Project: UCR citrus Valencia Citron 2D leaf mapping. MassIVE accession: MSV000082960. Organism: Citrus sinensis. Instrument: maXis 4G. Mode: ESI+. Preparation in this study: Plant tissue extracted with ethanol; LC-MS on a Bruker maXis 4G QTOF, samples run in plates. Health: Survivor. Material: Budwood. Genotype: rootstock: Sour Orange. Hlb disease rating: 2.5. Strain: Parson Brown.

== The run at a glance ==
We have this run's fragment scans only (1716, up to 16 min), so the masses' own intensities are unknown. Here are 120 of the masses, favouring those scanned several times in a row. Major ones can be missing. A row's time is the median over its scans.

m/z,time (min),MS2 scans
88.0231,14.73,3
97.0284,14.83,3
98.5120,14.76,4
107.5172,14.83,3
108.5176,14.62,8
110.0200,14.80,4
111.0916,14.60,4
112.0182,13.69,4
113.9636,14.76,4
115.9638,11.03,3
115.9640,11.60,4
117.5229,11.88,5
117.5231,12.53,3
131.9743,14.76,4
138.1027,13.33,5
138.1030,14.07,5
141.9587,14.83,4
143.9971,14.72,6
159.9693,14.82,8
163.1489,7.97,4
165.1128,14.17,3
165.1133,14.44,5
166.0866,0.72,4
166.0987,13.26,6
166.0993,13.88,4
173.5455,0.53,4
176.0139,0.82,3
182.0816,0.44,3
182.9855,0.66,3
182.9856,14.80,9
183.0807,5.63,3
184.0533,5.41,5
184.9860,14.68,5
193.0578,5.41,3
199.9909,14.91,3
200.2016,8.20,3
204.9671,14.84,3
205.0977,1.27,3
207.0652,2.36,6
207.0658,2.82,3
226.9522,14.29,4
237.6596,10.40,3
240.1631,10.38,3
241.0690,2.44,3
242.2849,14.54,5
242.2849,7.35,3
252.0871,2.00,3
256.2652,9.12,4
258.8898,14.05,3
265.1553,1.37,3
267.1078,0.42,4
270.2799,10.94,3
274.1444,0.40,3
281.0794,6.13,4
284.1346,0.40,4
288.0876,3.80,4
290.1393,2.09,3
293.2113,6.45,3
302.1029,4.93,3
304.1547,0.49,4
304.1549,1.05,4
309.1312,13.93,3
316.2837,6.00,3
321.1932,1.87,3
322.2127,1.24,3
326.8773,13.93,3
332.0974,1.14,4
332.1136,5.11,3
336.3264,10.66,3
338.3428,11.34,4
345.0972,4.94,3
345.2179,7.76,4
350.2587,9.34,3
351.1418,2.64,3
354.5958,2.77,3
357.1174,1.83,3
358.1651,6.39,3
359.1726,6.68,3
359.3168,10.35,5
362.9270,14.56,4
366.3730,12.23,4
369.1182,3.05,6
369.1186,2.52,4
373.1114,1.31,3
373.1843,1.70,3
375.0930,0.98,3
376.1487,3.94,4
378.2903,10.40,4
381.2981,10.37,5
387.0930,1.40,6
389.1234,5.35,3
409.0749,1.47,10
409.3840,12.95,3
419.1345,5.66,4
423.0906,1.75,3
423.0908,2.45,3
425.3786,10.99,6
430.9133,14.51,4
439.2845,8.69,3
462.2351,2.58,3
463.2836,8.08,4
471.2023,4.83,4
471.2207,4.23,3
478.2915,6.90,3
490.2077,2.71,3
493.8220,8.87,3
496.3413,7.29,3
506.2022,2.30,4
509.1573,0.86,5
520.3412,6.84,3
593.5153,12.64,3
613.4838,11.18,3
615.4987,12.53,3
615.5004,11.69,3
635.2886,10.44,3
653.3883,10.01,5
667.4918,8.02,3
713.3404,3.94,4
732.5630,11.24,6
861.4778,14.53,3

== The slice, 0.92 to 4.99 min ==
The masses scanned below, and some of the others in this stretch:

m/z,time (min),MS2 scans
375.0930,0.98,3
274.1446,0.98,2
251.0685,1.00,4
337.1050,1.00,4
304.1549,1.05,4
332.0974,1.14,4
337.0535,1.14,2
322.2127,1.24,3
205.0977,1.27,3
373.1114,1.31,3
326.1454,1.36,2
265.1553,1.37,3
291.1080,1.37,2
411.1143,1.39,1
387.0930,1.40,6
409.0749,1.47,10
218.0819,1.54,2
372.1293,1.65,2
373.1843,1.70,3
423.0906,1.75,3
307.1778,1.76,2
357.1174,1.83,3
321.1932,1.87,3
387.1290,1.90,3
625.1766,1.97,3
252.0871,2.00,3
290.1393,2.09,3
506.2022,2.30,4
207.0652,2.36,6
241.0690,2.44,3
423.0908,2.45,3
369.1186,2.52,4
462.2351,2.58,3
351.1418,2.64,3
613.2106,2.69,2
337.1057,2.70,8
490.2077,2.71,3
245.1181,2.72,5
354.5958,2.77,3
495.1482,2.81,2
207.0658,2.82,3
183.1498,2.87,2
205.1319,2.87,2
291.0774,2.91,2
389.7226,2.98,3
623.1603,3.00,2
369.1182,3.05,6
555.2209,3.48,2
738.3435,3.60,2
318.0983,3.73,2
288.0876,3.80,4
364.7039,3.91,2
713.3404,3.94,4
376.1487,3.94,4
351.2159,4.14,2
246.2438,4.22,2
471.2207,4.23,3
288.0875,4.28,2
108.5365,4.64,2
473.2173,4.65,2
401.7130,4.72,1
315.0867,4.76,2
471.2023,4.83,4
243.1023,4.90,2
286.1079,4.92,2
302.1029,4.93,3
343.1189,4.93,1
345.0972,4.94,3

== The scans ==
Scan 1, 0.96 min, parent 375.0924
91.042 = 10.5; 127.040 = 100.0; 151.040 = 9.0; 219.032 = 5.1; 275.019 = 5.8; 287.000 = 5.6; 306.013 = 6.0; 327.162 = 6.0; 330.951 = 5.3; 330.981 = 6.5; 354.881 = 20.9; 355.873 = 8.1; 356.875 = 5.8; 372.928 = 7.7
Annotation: Best ion formula, uncertain: C15H19O11+. A better scan would help confirm this. Confidence 0.82.
Peak formulas, by exact mass:
- 275.019 C13H7O7+
- 151.040 C8H7O3+
- 127.040 C6H7O3+

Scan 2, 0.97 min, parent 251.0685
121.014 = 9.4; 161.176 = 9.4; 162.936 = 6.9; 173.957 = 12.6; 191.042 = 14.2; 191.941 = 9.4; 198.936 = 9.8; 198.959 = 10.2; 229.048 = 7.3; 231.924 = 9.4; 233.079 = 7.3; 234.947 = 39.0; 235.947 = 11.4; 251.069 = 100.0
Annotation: Ion formula C14H12NaO3+; adduct and structure open. Another ion of the same compound would help confirm this.

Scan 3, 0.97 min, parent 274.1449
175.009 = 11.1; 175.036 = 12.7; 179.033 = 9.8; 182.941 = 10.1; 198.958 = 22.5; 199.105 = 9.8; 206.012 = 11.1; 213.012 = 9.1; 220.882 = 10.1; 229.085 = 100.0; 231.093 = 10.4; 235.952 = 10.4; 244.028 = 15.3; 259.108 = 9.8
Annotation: Best ion formula, uncertain: C16H20NO3+. A better scan would help confirm this. Much of the strong signal is not assigned to this ion.

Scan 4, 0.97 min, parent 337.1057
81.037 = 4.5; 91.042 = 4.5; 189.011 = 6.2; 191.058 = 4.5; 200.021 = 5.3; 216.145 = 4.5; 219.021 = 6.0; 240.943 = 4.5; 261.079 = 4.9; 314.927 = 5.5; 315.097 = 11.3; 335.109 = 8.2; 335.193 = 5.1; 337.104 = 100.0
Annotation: Best ion formula, uncertain: C18H18NaO5+. Another ion of the same compound would help confirm this.

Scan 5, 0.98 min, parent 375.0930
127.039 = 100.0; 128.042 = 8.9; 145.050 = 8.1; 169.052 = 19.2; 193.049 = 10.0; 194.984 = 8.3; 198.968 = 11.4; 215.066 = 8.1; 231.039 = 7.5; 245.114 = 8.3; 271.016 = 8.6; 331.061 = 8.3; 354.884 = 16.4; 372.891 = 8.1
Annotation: C15H19O11+; most likely C15H18O11 as [M+H]+. No structure assigned. A better scan would help confirm this. Confidence 0.76.
Peak formulas, by exact mass:
- 193.049 C10H9O4+
- 145.050 C6H9O4+
- 127.039 C6H7O3+

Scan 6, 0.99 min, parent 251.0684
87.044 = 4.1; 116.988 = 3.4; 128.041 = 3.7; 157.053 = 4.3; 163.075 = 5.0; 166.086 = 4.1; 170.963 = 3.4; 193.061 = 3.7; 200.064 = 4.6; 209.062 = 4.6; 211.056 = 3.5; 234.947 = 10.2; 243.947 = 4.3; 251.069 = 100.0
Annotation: Ion formula C14H12NaO3+; adduct and structure open. Another ion of the same compound would help confirm this.

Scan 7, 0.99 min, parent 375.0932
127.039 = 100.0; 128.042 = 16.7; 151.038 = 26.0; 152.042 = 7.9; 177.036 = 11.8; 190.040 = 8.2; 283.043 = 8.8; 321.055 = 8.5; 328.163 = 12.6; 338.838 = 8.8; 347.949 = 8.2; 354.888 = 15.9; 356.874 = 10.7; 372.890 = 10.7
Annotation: C15H19O11+; most likely C15H18O11 as [M+H]+. No structure assigned. A better scan would help confirm this. Confidence 0.76.
Peak formulas, by exact mass:
- 283.043 C12H11O8+ (loss of C3H8O3)
- 151.038 C8H7O3+
- 127.039 C6H7O3+

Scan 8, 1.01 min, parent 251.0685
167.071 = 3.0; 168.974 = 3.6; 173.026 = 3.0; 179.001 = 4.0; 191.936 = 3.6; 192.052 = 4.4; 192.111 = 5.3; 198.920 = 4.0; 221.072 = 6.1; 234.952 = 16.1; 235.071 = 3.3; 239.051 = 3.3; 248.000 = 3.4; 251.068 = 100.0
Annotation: Ion formula C14H12NaO3+; adduct and structure open. Another ion of the same compound would help confirm this.

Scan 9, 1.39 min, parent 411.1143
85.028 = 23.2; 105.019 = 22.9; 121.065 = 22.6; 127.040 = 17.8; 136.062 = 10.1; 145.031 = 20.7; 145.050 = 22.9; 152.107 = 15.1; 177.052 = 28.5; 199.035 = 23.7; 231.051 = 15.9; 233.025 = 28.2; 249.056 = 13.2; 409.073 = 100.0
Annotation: Losses from the precursor: C6H12O6 to 231.051.

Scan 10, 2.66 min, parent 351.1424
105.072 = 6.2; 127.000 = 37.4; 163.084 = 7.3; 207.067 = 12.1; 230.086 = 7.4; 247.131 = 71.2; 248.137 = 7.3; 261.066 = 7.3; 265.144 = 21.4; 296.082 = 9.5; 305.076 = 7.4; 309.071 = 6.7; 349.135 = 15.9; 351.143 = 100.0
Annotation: C16H24NaO7+; most likely C16H24O7 as [M+Na]+. No structure assigned. A better scan would help confirm this. Confidence 0.90.
Peak formulas, by exact mass:
- 351.143 precursor
- 265.144 C15H21O4+ (loss of CH3NaO3)
- 127.000 C3H4NaO4+

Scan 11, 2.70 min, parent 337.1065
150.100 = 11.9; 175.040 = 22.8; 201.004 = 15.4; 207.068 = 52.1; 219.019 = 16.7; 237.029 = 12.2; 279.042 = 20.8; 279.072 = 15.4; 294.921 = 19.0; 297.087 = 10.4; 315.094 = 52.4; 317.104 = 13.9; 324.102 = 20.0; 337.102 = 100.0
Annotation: Best ion formula, uncertain: C18H18NaO5+. A better scan would help confirm this. Much of the strong signal is not assigned to this ion.

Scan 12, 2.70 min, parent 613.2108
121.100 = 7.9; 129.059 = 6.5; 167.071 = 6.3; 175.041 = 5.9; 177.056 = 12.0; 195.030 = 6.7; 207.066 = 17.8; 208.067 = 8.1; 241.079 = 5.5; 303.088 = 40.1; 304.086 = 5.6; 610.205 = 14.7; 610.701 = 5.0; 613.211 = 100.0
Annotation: C28H37O15+; most likely C28H36O15 as [M+H]+. No structure assigned. Confidence 0.86. Likely class: Flavonoids. A better scan would help confirm this.
Peak formulas, by exact mass:
- 613.211 precursor
- 303.088 C16H15O6+
- 207.066 C11H11O4+
- 195.030 C9H7O5+
- 167.071 C9H11O3+
- 121.100 C9H13+

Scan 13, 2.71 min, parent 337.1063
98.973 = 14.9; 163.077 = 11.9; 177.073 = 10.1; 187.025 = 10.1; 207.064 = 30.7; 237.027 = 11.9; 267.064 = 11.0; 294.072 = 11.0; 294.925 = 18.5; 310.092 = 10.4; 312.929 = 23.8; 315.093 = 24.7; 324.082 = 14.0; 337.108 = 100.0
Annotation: Best ion formula, uncertain: C18H18NaO5+. A better scan would help confirm this.

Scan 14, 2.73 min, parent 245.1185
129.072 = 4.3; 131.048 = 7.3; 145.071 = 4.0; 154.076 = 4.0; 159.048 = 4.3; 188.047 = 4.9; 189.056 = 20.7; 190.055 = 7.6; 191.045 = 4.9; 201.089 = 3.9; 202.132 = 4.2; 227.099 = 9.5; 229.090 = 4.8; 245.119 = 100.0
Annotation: Ion formula C15H17O3+; adduct and structure open. A better scan would help confirm this.

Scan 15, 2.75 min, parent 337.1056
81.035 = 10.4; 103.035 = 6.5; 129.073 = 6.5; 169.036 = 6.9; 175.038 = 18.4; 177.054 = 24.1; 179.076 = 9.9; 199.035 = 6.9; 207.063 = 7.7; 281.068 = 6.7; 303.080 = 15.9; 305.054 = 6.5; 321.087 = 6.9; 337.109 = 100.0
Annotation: By mass alone: 81.035 C5H5O+.

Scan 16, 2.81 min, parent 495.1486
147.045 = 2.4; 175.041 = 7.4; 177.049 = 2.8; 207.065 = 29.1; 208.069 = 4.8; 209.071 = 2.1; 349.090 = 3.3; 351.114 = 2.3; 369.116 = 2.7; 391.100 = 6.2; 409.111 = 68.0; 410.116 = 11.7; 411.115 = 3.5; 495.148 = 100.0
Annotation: Likely COc1cc(C=CC(=O)OCC2OC(OC(C)(C)C(=O)O)C(O)C(O)C2O)cc(OC)c1O or a close isomer (C21H28O12, [M+Na]+). Confidence 0.72.
Peak formulas, by exact mass:
- 495.148 precursor
- 349.090 C15H18NaO8+
- 207.065 C11H11O4+

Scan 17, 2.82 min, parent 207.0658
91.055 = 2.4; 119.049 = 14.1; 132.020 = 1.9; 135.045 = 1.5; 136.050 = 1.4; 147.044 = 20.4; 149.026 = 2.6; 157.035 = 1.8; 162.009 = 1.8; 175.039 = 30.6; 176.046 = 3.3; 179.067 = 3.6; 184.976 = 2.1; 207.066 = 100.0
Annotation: [M+H-H2O]+ of C11H12O5, probably Sinapic acid, COc1cc(C=CC(=O)O)cc(OC)c1O. Confidence 0.81.
Peak formulas, by exact mass:
- 207.066 precursor
- 175.039 C10H7O3+ (loss of CH4O)
- 147.044 C9H7O2+ coumaroyl acylium
- 119.049 C8H7O+ (loss of C3H4O3)
- 91.055 C7H7+ benzyl/tropylium
Candidates for C11H12O5 [M+H-H2O]+, with the chance of each:
- 81% Sinapic acid, COc1cc(C=CC(=O)O)cc(OC)c1O
- 19% none of these

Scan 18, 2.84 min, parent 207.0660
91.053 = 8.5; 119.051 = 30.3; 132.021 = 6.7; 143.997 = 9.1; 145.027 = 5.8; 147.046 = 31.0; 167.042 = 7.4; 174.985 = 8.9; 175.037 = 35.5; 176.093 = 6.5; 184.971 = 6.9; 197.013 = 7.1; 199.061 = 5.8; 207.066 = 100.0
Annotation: Ion formula C11H11O4+; adduct and structure open.

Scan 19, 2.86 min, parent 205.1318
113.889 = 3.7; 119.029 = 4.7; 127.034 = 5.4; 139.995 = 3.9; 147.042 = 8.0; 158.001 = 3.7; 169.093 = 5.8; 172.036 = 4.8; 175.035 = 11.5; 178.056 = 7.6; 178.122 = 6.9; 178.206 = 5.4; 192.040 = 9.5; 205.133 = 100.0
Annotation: Best ion formula, uncertain: C10H18N2NaO+. A better scan would help confirm this.

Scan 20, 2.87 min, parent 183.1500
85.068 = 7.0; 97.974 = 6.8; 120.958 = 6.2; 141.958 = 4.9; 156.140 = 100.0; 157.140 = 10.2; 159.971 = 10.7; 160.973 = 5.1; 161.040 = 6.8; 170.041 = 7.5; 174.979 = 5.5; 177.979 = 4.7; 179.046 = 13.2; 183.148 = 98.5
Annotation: Ion formula C10H19N2O+; adduct and structure open. A better scan would help confirm this.

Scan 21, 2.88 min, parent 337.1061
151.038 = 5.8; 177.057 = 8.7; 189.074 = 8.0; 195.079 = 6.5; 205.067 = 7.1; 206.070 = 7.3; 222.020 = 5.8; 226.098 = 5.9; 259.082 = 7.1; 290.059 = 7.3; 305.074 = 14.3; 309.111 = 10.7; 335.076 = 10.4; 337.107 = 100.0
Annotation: Best ion formula, uncertain: C20H17O5+. Another ion of the same compound would help confirm this.

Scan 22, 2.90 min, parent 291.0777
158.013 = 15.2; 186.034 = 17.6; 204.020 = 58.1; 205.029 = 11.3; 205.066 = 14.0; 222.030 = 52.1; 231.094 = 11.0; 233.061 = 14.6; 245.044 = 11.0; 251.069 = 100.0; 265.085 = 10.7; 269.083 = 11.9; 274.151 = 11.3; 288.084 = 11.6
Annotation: Ranked ion formulas (unconfirmed): C17H11N2O3+, score 0.11.

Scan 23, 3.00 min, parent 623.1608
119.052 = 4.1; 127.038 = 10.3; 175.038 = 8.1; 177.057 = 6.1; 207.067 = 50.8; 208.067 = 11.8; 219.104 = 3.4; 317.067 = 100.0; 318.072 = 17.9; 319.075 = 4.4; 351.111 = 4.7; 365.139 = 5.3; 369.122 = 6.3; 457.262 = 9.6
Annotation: [M+H]+ of C28H30O16; a weak lead is COc1cc(-c2oc3cc(O)cc(O)c3c(=O)c2OC2OC(COC(=O)CC(C)(O)CC(=O)O)C(O)C(O)C2O)ccc1O or something close to it. Confidence 0.52.
Peak formulas, by exact mass:
- 365.139 C22H21O5+
- 317.067 C16H13O7+
- 207.067 C11H11O4+
- 175.038 C10H7O3+
- 127.038 C6H7O3+
Candidates for C28H30O16 [M+H]+, with the chance of each:
- 23% COc1cc(-c2oc3cc(O)cc(O)c3c(=O)c2OC2OC(COC(=O)CC(C)(O)CC(=O)O)C(O)C(O)C2O)ccc1O
- 77% none of these

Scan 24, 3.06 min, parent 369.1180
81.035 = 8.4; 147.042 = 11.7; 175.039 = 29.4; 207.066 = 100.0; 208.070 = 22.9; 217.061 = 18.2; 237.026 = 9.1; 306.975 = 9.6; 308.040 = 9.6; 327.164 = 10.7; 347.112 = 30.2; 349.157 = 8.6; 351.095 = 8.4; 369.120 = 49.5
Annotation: Best ion formula, uncertain: C17H21O9+. Possibly formed in the source. Confidence 0.84.
Peak formulas, by exact mass:
- 369.120 precursor
- 207.066 C11H11O4+
- 175.039 C10H7O3+
- 81.035 C5H5O+

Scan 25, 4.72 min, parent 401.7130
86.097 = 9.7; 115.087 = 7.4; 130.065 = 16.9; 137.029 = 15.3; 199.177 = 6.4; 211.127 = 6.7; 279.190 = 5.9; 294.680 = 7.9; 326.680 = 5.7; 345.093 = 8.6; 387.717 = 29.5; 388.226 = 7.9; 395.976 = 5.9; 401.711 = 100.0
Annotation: Losses from the precursor: C2H5NO2 to 326.680. By mass alone: 130.065 C9H8N+, 115.087 C5H11N2O+, 86.097 C5H12N+. Possible markers: 130.065 (indole methylene), 86.097 (leucine or isoleucine immonium).

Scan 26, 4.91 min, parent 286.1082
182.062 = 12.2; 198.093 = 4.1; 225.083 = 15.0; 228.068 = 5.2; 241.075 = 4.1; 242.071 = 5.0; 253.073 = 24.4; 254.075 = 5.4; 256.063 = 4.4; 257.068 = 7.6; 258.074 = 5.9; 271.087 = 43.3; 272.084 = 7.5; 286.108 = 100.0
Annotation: Ion formula C16H16NO4+; adduct and structure open.

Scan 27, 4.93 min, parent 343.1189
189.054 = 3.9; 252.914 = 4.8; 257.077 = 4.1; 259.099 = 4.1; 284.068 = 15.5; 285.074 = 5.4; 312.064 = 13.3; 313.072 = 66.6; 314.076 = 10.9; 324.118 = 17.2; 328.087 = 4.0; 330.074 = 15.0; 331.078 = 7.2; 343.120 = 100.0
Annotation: C19H19O6+; most likely C19H18O6 as [M+H]+. No structure assigned. Confidence 0.84.
Peak formulas, by exact mass:
- 343.120 precursor
- 313.072 C17H13O6+ (loss of C2H6)
- 189.054 C11H9O3+
Candidates for C19H18O6 [M+H]+, with the chance of each:
- 11% 6-Demethoxytangeretin, COc1ccc(-c2cc(=O)c3c(OC)cc(OC)c(OC)c3o2)cc1
- 89% none of these

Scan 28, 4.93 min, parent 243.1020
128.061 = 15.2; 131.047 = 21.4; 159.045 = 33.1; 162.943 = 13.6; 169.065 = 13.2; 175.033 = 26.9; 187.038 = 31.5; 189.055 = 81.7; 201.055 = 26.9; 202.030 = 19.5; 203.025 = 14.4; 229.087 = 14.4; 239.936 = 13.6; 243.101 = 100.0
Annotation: Ion formula C15H15O3+; adduct and structure open.

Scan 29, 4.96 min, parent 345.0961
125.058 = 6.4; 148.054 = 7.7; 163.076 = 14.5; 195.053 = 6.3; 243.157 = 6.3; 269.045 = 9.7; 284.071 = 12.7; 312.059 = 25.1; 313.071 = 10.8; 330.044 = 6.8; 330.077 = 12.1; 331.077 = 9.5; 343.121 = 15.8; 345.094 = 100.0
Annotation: C18H17O7+; most likely C18H16O7 as [M+H]+. No structure assigned.

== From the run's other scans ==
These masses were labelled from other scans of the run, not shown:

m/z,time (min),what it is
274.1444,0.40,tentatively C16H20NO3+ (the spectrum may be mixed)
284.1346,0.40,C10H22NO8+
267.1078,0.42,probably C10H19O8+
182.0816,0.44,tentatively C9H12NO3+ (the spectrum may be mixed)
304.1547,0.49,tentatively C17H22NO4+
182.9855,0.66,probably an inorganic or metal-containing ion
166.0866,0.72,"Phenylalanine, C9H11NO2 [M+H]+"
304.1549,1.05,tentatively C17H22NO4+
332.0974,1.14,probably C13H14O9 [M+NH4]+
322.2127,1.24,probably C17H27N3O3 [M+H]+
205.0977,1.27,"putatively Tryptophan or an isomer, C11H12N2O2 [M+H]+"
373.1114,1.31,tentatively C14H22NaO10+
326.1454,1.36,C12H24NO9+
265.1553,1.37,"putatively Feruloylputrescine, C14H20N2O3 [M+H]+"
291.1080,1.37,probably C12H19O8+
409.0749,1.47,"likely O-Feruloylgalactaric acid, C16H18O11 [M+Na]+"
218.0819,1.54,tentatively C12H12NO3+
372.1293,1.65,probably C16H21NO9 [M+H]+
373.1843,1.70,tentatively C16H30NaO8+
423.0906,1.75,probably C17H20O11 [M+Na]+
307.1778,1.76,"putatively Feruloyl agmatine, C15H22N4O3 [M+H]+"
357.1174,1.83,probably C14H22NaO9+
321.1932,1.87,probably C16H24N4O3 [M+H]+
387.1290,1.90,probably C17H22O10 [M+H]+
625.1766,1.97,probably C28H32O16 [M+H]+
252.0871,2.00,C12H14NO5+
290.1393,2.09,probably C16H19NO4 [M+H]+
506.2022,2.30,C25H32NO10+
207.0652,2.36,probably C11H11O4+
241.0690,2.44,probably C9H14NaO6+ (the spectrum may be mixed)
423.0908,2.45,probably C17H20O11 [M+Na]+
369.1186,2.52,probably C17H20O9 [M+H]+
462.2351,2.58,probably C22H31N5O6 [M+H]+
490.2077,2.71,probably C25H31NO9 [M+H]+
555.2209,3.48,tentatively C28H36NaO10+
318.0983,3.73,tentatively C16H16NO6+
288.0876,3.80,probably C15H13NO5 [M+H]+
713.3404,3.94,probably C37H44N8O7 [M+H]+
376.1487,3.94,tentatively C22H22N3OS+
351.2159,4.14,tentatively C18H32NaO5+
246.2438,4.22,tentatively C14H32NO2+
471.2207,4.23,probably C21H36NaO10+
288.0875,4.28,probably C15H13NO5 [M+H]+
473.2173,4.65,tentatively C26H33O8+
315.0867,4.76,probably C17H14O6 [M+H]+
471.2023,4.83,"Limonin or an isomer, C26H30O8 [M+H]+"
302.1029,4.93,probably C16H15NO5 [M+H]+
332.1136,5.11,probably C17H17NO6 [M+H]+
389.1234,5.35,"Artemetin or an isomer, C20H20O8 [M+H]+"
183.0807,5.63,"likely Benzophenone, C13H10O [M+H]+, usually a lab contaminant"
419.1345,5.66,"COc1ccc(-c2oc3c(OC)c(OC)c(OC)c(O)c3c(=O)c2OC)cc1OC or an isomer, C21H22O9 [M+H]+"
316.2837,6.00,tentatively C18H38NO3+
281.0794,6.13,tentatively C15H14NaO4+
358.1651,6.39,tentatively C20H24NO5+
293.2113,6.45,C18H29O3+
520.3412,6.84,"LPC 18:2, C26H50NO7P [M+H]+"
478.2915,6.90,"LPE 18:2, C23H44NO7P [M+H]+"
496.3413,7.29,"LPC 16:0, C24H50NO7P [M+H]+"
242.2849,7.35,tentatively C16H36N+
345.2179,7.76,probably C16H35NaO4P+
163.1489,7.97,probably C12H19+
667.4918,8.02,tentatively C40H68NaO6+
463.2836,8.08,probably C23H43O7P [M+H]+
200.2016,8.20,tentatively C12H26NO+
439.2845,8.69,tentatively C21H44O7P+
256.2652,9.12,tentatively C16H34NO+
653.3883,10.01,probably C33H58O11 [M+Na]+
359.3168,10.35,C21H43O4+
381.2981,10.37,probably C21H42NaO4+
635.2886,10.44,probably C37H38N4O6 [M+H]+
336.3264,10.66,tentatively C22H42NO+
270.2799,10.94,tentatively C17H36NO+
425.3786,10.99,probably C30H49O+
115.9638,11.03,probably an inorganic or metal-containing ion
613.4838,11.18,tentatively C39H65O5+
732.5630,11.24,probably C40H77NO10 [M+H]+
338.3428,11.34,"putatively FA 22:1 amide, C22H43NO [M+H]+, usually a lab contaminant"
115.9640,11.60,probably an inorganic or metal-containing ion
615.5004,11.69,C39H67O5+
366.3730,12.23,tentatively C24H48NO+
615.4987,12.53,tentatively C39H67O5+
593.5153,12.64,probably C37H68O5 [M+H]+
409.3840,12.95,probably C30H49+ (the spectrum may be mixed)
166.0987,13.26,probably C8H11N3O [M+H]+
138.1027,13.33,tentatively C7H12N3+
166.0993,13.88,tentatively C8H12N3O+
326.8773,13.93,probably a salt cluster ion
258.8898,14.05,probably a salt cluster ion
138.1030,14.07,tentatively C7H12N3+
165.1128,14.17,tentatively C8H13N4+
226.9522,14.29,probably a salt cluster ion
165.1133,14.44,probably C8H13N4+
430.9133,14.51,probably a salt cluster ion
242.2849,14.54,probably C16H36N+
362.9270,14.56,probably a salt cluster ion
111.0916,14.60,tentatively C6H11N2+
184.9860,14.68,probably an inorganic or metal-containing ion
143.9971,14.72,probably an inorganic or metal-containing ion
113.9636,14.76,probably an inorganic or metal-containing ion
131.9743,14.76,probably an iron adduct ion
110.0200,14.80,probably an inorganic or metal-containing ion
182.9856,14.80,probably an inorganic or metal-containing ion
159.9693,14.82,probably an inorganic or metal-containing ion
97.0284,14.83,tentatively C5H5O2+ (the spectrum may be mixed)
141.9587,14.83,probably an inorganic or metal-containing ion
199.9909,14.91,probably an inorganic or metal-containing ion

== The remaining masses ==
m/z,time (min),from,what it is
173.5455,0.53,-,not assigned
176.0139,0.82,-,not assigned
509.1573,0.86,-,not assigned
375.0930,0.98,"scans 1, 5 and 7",probably C15H18O11 [M+H]+
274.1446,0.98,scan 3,tentatively C16H20NO3+ (the spectrum may be mixed)
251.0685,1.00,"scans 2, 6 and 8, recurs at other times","probably C14H12NaO3+ (perhaps background, or a peak's tail)"
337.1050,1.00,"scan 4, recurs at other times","tentatively C18H18NaO5+ (perhaps background, or a peak's tail)"
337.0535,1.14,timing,probably [M+Na]+ of the molecule that gives 332.0974 (C13H14O9)
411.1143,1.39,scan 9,not assigned
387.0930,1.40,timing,probably [M+H]+ of the molecule that gives 409.0749 (likely O-Feruloylgalactaric acid)
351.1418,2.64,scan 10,probably C16H24O7 [M+Na]+
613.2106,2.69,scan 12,probably C28H36O15 [M+H]+
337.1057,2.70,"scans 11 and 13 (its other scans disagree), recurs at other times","tentatively C18H18NaO5+ (the spectrum may be mixed) (perhaps background, or a peak's tail)"
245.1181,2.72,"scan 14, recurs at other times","probably C15H17O3+ (perhaps background, or a peak's tail)"
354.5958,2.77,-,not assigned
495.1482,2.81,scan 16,"likely COc1cc(C=CC(=O)OCC2OC(OC(C)(C)C(=O)O)C(O)C(O)C2O)cc(OC)c1O or an isomer, C21H28O12 [M+Na]+"
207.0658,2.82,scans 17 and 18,"likely Sinapic acid, C11H12O5 [M+H-H2O]+"
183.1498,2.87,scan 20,probably C10H19N2O+
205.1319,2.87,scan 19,tentatively C10H18N2NaO+
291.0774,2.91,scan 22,not assigned
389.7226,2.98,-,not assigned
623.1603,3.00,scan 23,"tentatively COc1cc(-c2oc3cc(O)cc(O)c3c(=O)c2OC2OC(COC(=O)CC(C)(O)CC(=O)O)C(O)C(O)C2O)ccc1O or an isomer, C28H30O16 [M+H]+"
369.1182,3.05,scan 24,tentatively C17H21O9+
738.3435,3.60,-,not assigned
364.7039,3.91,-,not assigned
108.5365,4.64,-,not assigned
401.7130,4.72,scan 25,not assigned
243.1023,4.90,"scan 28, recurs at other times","probably C15H15O3+ (perhaps background, or a peak's tail)"
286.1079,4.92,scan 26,probably C16H16NO4+
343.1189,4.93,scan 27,probably C19H18O6 [M+H]+
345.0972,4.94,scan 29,probably C18H16O7 [M+H]+
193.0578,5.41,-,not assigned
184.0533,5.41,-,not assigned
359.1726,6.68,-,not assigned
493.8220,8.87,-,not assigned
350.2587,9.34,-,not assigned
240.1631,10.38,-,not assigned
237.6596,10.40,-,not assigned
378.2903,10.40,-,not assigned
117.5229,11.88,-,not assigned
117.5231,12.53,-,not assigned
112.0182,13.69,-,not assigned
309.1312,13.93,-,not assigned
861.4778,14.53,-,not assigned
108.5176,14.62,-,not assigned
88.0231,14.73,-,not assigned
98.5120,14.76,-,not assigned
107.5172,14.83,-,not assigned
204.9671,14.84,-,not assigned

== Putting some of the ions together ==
- At 1.14 min, 2 masses probably come from one molecule, C13H14O9: 332.0974 [M+NH4]+ and 337.0535 [M+Na]+.
- At 1.47 min, 2 masses probably come from one molecule, likely O-Feruloylgalactaric acid (C16H18O11): 409.0749 [M+Na]+ and 387.0930 [M+H]+.